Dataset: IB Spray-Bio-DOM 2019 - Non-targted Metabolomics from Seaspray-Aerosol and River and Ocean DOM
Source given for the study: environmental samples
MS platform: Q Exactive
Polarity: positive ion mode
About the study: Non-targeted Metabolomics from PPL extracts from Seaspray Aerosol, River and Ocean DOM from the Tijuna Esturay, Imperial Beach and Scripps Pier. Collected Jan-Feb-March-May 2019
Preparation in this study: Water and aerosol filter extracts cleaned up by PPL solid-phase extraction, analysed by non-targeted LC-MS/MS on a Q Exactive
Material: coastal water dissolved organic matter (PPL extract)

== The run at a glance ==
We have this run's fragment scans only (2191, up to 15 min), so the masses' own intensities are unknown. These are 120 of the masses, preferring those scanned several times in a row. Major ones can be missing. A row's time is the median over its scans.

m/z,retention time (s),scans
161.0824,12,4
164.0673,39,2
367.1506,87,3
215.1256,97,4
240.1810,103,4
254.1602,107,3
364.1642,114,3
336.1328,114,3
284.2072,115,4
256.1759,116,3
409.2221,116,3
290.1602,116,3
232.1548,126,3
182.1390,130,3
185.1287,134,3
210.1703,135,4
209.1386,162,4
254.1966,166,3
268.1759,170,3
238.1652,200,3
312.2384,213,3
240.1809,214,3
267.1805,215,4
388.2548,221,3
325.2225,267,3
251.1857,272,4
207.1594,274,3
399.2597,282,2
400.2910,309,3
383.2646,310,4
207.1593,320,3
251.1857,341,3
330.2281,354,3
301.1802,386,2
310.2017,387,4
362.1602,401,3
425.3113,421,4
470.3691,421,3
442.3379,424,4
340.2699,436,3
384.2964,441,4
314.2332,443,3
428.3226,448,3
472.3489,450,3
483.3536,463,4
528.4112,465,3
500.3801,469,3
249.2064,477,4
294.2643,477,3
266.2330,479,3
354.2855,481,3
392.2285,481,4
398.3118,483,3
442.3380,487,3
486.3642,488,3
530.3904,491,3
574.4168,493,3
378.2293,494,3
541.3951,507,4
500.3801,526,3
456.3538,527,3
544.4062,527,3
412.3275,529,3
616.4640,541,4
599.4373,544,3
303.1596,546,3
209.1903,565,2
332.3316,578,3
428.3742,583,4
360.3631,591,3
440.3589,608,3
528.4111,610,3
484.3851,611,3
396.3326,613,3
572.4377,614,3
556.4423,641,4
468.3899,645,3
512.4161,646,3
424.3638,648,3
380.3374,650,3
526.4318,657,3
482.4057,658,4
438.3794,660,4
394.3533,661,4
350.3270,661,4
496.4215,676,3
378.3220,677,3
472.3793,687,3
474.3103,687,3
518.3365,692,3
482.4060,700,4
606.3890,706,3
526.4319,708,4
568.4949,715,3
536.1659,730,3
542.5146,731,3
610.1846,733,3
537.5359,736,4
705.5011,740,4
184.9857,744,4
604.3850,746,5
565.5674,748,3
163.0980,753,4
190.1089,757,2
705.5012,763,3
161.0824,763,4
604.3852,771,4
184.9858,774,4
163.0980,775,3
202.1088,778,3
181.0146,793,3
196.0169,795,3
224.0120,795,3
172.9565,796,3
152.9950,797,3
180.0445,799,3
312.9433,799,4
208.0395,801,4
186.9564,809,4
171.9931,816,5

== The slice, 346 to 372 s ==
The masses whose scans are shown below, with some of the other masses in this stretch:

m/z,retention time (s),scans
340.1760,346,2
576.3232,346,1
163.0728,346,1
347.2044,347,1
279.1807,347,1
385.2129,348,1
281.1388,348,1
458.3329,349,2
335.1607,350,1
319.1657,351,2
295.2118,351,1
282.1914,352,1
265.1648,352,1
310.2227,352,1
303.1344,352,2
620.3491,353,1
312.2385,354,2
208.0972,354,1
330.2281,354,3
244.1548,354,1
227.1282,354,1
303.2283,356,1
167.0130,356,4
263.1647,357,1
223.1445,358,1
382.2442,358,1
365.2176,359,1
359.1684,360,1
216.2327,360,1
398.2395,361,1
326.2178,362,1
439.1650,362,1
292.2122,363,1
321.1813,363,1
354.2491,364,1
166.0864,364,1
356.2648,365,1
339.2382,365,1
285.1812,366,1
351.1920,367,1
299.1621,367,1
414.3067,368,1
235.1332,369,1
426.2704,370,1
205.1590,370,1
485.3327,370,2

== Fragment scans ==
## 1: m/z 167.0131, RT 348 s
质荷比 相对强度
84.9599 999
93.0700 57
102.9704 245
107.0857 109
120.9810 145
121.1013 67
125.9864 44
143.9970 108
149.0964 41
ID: Reads as inorganic or metal-containing ion.

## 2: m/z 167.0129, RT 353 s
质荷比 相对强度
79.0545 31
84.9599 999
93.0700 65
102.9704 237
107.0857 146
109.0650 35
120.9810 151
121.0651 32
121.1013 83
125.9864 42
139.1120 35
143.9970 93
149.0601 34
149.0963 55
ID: Likely calcium adduct ion: CaC5H7N2O2+.

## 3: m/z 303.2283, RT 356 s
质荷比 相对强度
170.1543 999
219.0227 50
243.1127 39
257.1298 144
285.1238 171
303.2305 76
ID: Tentative composition C15H31N2O4+. This ion alone may not settle the call.
Peak formulas, by exact mass: 170.1543 C10H20NO+ loss of C5H11NO3 | 303.2305 C15H31N2O4+ precursor

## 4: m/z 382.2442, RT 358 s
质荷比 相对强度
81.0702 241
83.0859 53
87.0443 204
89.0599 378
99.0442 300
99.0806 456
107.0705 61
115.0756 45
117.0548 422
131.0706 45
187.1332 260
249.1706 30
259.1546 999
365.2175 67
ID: Likely formula C17H32O8 ([M+NH4]+, ion C17H36NO8+).
Peak formulas, by exact mass: 81.0702 C6H9+ | 83.0859 C6H11+ | 87.0443 C4H7O2+ | 89.0599 C4H9O2+ | 99.0442 C5H7O2+ | 99.0806 C6H11O+ | 107.0705 C4H11O3+ | 115.0756 C6H11O2+ | 117.0548 C5H9O3+ | 131.0706 C6H11O3+ | 187.1332 C10H19O3+ loss of C7H17NO5 | 365.2175 C17H33O8+ loss of NH3

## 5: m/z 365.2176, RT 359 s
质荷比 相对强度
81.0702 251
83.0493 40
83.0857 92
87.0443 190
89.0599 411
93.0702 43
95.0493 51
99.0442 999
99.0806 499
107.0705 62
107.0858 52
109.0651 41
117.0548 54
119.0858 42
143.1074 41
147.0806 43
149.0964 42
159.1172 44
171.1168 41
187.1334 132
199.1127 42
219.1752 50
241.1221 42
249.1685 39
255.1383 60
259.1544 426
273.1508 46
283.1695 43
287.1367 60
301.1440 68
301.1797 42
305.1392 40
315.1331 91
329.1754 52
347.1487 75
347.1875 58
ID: Comes out with scan 4, and the two masses fit one molecule, C17H32O8, as [M+NH4]+ there and [M+H]+ here. So this ion is probably C17H33O8+.
Peak formulas, by exact mass: 81.0702 C6H9+ | 83.0493 C5H7O+ | 83.0857 C6H11+ | 87.0443 C4H7O2+ | 89.0599 C4H9O2+ | 93.0702 C7H9+ | 95.0493 C6H7O+ | 99.0442 C5H7O2+ | 99.0806 C6H11O+ | 107.0705 C4H11O3+ | 107.0858 C8H11+ | 109.0651 C7H9O+ | 117.0548 C5H9O3+ | 119.0858 C9H11+ | 143.1074 C8H15O2+ | 147.0806 C10H11O+ | 149.0964 C10H13O+ | 159.1172 C12H15+ | 171.1168 C13H15+ | 187.1334 C10H19O3+ loss of C7H14O5 | 199.1127 C14H15O+ | 219.1752 C15H23O+ | 259.1544 C13H23O5+ loss of C4H10O3

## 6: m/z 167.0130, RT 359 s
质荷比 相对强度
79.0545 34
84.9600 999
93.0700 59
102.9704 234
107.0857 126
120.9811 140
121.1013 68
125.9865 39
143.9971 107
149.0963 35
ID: Reads as inorganic or metal-containing ion.

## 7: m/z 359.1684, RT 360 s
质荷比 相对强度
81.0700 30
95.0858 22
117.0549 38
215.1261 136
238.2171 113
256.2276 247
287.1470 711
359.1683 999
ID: Likely formula C15H28O8 ([M+Na]+, ion C15H28NaO8+). Class: Carboxylic acids and derivatives. This scan alone may not settle the call.
Ranked candidates for C15H28O8 [M+Na]+: C=COCCOCCOCCOCCOCCOCCC(=O)O (0.11) | other (0.89)
Peak formulas, by exact mass: 81.0700 C6H9+ | 117.0549 C5H9O3+ | 215.1261 C9H20NaO4+ loss of C6H8O4 | 287.1470 C12H24NaO6+ loss of C3H4O2 | 359.1683 C15H28NaO8+ precursor

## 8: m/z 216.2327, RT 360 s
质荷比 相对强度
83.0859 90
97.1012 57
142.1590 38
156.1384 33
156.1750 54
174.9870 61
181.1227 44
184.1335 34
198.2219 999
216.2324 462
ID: A weak lead: SPB 13:0;O, C13H29NO, [M+H]+.
Peak formulas, by exact mass: 83.0859 C6H11+ | 97.1012 C7H13+ | 156.1750 C10H22N+ loss of C3H8O | 198.2219 C13H28N+ loss of H2O | 216.2324 C13H30NO+ precursor

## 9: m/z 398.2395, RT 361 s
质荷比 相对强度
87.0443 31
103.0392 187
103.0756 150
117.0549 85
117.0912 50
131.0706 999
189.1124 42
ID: Likely formula C17H32O9 ([M+NH4]+, ion C17H36NO9+). Class: Carboxylic acids and derivatives.
Peak formulas, by exact mass: 103.0392 C4H7O3+ | 103.0756 C5H11O2+ | 117.0549 C5H9O3+ | 117.0912 C6H13O2+ | 131.0706 C6H11O3+ | 189.1124 C9H17O4+

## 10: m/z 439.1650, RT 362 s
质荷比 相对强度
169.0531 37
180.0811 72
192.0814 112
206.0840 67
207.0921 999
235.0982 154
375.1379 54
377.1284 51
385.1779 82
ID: [M+H]+ of C22H23ClN6O2; a weak lead is CC(O)CCc1nc(Cl)c(CO)n1Cc1ccc(-c2ccccc2-c2nn[nH]n2)cc1 or something close to it.
Ranked candidates for C22H23ClN6O2 [M+H]+: CC(O)CCc1nc(Cl)c(CO)n1Cc1ccc(-c2ccccc2-c2nn[nH]n2)cc1 (0.32) | CCCC(O)c1nc(Cl)c(CO)n1Cc1ccc(-c2ccccc2-c2nn[nH]n2)cc1 (0.06) | other (0.62)
Peak formulas, by exact mass: 180.0811 C13H10N+ | 192.0814 C14H10N+ | 207.0921 C14H11N2+ | 235.0982 C14H11N4+ | 377.1284 C20H18ClN6+ loss of C2H6O2 | 385.1779 C22H21N6O+

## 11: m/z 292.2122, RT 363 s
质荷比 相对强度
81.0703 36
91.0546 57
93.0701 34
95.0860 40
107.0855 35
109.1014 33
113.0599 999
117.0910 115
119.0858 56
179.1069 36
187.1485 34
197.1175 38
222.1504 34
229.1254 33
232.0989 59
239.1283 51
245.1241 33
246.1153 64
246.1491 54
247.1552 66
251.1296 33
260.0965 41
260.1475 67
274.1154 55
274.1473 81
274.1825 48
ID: Likely formula C14H26O5 ([M+NH4]+, ion C14H30NO5+). This scan alone may not settle the call.
Peak formulas, by exact mass: 91.0546 C7H7+ | 113.0599 C6H9O2+ | 117.0910 C6H13O2+ loss of C8H17NO3 | 119.0858 C9H11+ | 247.1552 C12H23O5+ loss of C2H7N

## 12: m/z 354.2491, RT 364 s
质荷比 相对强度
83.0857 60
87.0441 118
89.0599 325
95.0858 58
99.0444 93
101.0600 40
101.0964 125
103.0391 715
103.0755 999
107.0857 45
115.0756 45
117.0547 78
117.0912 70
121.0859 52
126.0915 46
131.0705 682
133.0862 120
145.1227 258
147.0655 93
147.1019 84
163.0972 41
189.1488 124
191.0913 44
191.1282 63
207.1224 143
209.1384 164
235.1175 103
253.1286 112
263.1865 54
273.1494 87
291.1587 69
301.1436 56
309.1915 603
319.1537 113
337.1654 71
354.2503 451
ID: Likely formula C16H32O7 ([M+NH4]+, ion C16H36NO7+).
Peak formulas, by exact mass: 83.0857 C6H11+ | 87.0441 C4H7O2+ | 89.0599 C4H9O2+ | 95.0858 C7H11+ | 99.0444 C5H7O2+ | 101.0964 C6H13O+ | 103.0391 C4H7O3+ | 103.0755 C5H11O2+ | 107.0857 C8H11+ | 115.0756 C6H11O2+ | 117.0547 C5H9O3+ | 117.0912 C6H13O2+ | 121.0859 C5H13O3+ | 131.0705 C6H11O3+ | 133.0862 C6H13O3+ | 145.1227 C8H17O2+ | 147.0655 C6H11O4+ | 147.1019 C7H15O3+ | 163.0972 C7H15O4+ loss of C9H21NO3 | 189.1488 C10H21O3+ loss of C6H15NO4 | 191.0913 C8H15O5+ | 191.1282 C9H19O4+ loss of C7H17NO3 | 207.1224 C9H19O5+ loss of C7H17NO2 | 209.1384 C9H21O5+ loss of C7H15NO2 | 253.1286 C10H21O7+ loss of C6H15N | 263.1865 C13H27O5+ loss of C3H9NO2 | 309.1915 C14H29O7+ loss of C2H7N | 354.2503 C16H36NO7+ precursor

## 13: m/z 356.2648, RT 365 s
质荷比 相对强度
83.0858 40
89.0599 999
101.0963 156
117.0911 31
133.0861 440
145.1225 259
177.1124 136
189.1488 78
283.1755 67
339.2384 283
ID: [M+NH4]+ of C16H34O7, probably CCCCOCCOCCOCCOCCOCCOCCO. Class: Organooxygen compounds.
Ranked candidates for C16H34O7 [M+NH4]+: CCCCOCCOCCOCCOCCOCCOCCO (0.70) | CC(C)COCCOCCOCCOCCOCCOCCO (0.03) | other (0.27)
Peak formulas, by exact mass: 83.0858 C6H11+ | 89.0599 C4H9O2+ (*CCOCCO) | 101.0963 C6H13O+ (*CCOCCCC) | 133.0861 C6H13O3+ (*CCOCCOCCO) | 145.1225 C8H17O2+ (*CCOCCOCCCC) | 177.1124 C8H17O4+ (*CCOCCOCCOCCO) | 189.1488 C10H21O3+ (*CCOCCOCCOCCCC) | 283.1755 C12H27O7+ (*OCCOCCOCCOCCOCCOCCO) | 339.2384 C16H35O7+ loss of NH3

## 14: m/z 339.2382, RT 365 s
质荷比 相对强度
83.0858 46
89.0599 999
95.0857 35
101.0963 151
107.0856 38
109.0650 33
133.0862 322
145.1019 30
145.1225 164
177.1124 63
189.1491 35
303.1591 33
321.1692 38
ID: Comes out with scan 13, and together they fit one molecule, C16H34O7, as [M+NH4]+ there and [M+H]+ here. [M+H]+ of C16H34O7; best candidate, uncertain: CCCCOCCOCCOCCOCCOCCOCCO. Class: Organooxygen compounds.
Ranked candidates for C16H34O7 [M+H]+: CCCCOCCOCCOCCOCCOCCOCCO (0.63) | CCC(C)C(O)COCCOCCOCCOCCOCCO (0.04) | other (0.33)
Peak formulas, by exact mass: 83.0858 C6H11+ | 89.0599 C4H9O2+ | 101.0963 C6H13O+ | 133.0862 C6H13O3+ | 145.1225 C8H17O2+ loss of C8H18O5 | 177.1124 C8H17O4+ loss of C8H18O3

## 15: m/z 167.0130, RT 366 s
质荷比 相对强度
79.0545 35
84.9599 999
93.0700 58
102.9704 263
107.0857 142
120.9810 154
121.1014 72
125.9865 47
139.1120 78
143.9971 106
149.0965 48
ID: Likely calcium adduct ion: CaC5H7N2O2+.

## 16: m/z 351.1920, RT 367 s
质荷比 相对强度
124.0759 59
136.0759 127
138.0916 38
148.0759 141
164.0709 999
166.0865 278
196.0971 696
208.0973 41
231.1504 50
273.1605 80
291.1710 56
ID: Tentative composition C18H27N2O5+.
Peak formulas, by exact mass: 124.0759 C7H10NO+ | 136.0759 C8H10NO+ | 148.0759 C9H10NO+ | 164.0709 C9H10NO2+ loss of C9H17NO3 | 166.0865 C9H12NO2+ loss of C9H15NO3 | 196.0971 C10H14NO3+ loss of C8H13NO2 | 208.0973 C11H14NO3+ loss of C7H13NO2 | 231.1504 C14H19N2O+ loss of C4H8O4 | 273.1605 C16H21N2O2+ loss of C2H6O3 | 291.1710 C16H23N2O3+ loss of C2H4O2

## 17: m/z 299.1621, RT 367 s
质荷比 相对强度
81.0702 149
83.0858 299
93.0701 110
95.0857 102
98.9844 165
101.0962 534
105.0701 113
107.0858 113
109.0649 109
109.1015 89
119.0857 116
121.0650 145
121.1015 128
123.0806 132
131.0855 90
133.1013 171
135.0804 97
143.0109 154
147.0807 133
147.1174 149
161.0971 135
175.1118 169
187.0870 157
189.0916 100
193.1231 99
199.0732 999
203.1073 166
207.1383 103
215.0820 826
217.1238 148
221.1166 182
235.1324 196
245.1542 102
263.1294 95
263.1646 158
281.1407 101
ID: [M+H]+ of C12H27O6P; best candidate, uncertain: Bis(2-butoxyethyl) hydrogen phosphate, CCCCOCCOP(=O)(O)OCCOCCCC. Class: Organic phosphoric acids and derivatives.
Ranked candidates for C12H27O6P [M+H]+: Bis(2-butoxyethyl) hydrogen phosphate, CCCCOCCOP(=O)(O)OCCOCCCC (0.59) | other (0.41)
Peak formulas, by exact mass: 81.0702 C6H9+ | 83.0858 C6H11+ | 93.0701 C7H9+ | 95.0857 C7H11+ | 98.9844 H4O4P+ | 101.0962 C6H13O+ loss of C6H15O5P | 105.0701 C8H9+ | 107.0858 C8H11+ | 109.0649 C7H9O+ | 109.1015 C8H13+ | 119.0857 C9H11+ | 121.0650 C8H9O+ | 121.1015 C9H13+ | 123.0806 C8H11O+ | 131.0855 C10H11+ | 133.1013 C10H13+ | 135.0804 C9H11O+ | 143.0109 C2H8O5P+ loss of C10H20O | 147.0807 C10H11O+ | 147.1174 C11H15+ | 161.0971 C11H13O+ | 193.1231 C12H17O2+ | 199.0732 C6H16O5P+ loss of C6H12O

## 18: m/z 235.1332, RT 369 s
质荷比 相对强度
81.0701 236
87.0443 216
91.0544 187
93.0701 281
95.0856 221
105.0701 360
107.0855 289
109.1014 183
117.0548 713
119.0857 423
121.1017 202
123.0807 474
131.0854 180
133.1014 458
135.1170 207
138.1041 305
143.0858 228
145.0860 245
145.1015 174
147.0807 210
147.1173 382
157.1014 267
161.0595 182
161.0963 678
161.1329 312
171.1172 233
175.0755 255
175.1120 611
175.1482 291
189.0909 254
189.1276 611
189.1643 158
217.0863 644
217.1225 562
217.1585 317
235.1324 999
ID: Likely formula C14H18O3 ([M+H]+, ion C14H19O3+).
Peak formulas, by exact mass: 81.0701 C6H9+ loss of C8H10O3 | 87.0443 C4H7O2+ loss of C10H12O | 91.0544 C7H7+ loss of C7H12O3 | 93.0701 C7H9+ loss of C7H10O3 | 95.0856 C7H11+ loss of C7H8O3 | 105.0701 C8H9+ loss of C6H10O3 | 107.0855 C8H11+ loss of C6H8O3 | 109.1014 C8H13+ loss of C6H6O3 | 117.0548 C5H9O3+ loss of C9H10 | 119.0857 C9H11+ loss of C5H8O3 | 121.1017 C9H13+ loss of C5H6O3 | 123.0807 C8H11O+ loss of C6H8O2 | 131.0854 C10H11+ loss of C4H8O3 | 133.1014 C10H13+ loss of C4H6O3 | 135.1170 C10H15+ loss of C4H4O3 | 143.0858 C11H11+ loss of C3H8O3 | 145.0860 C7H13O3+ loss of C7H6 | 145.1015 C11H13+ loss of C3H6O3 | 147.0807 C10H11O+ loss of C4H8O2 | 147.1173 C11H15+ loss of C3H4O3 | 157.1014 C12H13+ loss of C2H6O3 | 161.0595 C10H9O2+ loss of C4H10O | 161.0963 C11H13O+ loss of C3H6O2 | 161.1329 C12H17+ loss of C2H2O3 | 171.1172 C13H15+ loss of CH2O2 + H2O | 175.0755 C11H11O2+ loss of C3H8O | 175.1120 C12H15O+ loss of C2H4O2 | 189.0909 C12H13O2+ loss of C2H6O | 189.1276 C13H17O+ loss of CH2O2 | 217.1225 C14H17O2+ loss of H2O | 235.1324 C14H19O3+ precursor

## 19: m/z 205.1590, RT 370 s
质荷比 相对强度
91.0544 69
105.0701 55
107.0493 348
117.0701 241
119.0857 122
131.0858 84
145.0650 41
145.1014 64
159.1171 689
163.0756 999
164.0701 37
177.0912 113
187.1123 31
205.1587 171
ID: Composition C14H21O+; not identified further.
Peak formulas, by exact mass: 91.0544 C7H7+ loss of C7H14O | 105.0701 C8H9+ loss of C6H12O | 107.0493 C7H7O+ loss of C7H14 | 117.0701 C9H9+ loss of C5H12O | 119.0857 C9H11+ loss of C5H10O | 131.0858 C10H11+ loss of C4H10O | 145.1014 C11H13+ loss of C3H8O | 159.1171 C12H15+ loss of C2H6O | 205.1587 C14H21O+ precursor

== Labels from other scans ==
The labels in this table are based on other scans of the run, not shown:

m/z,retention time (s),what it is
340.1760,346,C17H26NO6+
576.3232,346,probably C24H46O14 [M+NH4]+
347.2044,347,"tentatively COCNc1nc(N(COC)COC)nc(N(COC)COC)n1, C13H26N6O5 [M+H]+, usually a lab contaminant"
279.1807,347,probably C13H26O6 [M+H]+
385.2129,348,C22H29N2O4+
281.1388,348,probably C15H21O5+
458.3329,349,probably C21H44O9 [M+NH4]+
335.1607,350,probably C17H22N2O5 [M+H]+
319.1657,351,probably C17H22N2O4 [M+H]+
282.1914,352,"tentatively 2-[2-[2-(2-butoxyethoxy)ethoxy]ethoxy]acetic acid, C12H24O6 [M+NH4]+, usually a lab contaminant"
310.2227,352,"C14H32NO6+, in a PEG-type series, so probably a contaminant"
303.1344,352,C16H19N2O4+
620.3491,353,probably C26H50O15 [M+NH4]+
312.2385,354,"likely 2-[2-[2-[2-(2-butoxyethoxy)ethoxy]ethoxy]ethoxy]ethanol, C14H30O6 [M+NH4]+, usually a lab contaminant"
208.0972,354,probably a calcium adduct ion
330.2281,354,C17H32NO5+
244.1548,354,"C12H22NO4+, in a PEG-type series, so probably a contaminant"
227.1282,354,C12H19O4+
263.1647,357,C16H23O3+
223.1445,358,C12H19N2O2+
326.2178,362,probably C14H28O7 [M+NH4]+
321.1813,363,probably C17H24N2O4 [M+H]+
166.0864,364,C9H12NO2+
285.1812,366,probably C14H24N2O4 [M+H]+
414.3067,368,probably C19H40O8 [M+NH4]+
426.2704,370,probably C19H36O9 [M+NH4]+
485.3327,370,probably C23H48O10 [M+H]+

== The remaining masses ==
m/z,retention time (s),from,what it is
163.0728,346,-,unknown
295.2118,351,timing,"probably [M+H]+ of the molecule that gives 312.2385 (C14H30O6), usually a lab contaminant"
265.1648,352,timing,"probably [M+H]+ of the molecule that gives 282.1914 (C12H24O6), usually a lab contaminant"
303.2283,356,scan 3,tentatively C15H31N2O4+
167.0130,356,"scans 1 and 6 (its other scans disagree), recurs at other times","probably an inorganic or metal-containing ion (perhaps background, or a peak's tail)"
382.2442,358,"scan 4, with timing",probably [M+NH4]+ of the molecule that gives 365.2176 (C17H32O8)
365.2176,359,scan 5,probably C17H32O8 [M+H]+
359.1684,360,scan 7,probably C15H28O8 [M+Na]+
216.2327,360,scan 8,"tentatively SPB 13:0;O, C13H29NO [M+H]+"
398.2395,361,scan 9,probably C17H32O9 [M+NH4]+
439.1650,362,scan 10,"tentatively CC(O)CCc1nc(Cl)c(CO)n1Cc1ccc(-c2ccccc2-c2nn[nH]n2)cc1 or an isomer, C22H23ClN6O2 [M+H]+"
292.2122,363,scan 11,probably C14H26O5 [M+NH4]+
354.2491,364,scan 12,"probably C16H32O7 [M+NH4]+, in a PEG-type series, so probably a contaminant"
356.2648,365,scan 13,"likely CCCCOCCOCCOCCOCCOCCOCCO, C16H34O7 [M+NH4]+, usually a lab contaminant"
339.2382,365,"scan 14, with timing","probably [M+H]+ of the molecule that gives 356.2648 (likely CCCCOCCOCCOCCOCCOCCOCCO), usually a lab contaminant"
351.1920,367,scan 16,tentatively C18H27N2O5+
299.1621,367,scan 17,"tentatively Bis(2-butoxyethyl) hydrogen phosphate, C12H27O6P [M+H]+, usually a lab contaminant"
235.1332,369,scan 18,probably C14H18O3 [M+H]+
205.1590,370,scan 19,C14H21O+

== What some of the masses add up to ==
- At 352 s, 2 masses probably come from one molecule, tentatively 2-[2-[2-(2-butoxyethoxy)ethoxy]ethoxy]acetic acid (C12H24O6), usually a lab contaminant: 282.1914 [M+NH4]+ and 265.1648 [M+H]+.
- At 354 s, 2 masses probably come from one molecule, likely 2-[2-[2-[2-(2-butoxyethoxy)ethoxy]ethoxy]ethoxy]ethanol (C14H30O6), usually a lab contaminant: 312.2385 [M+NH4]+ and 295.2118 [M+H]+.
- At 359 s, 2 masses probably come from one molecule, C17H32O8: 365.2176 [M+H]+ and 382.2442 [M+NH4]+.
- At 365 s, 2 masses probably come from one molecule, likely CCCCOCCOCCOCCOCCOCCOCCO (C16H34O7), usually a lab contaminant: 356.2648 [M+NH4]+ and 339.2382 [M+H]+.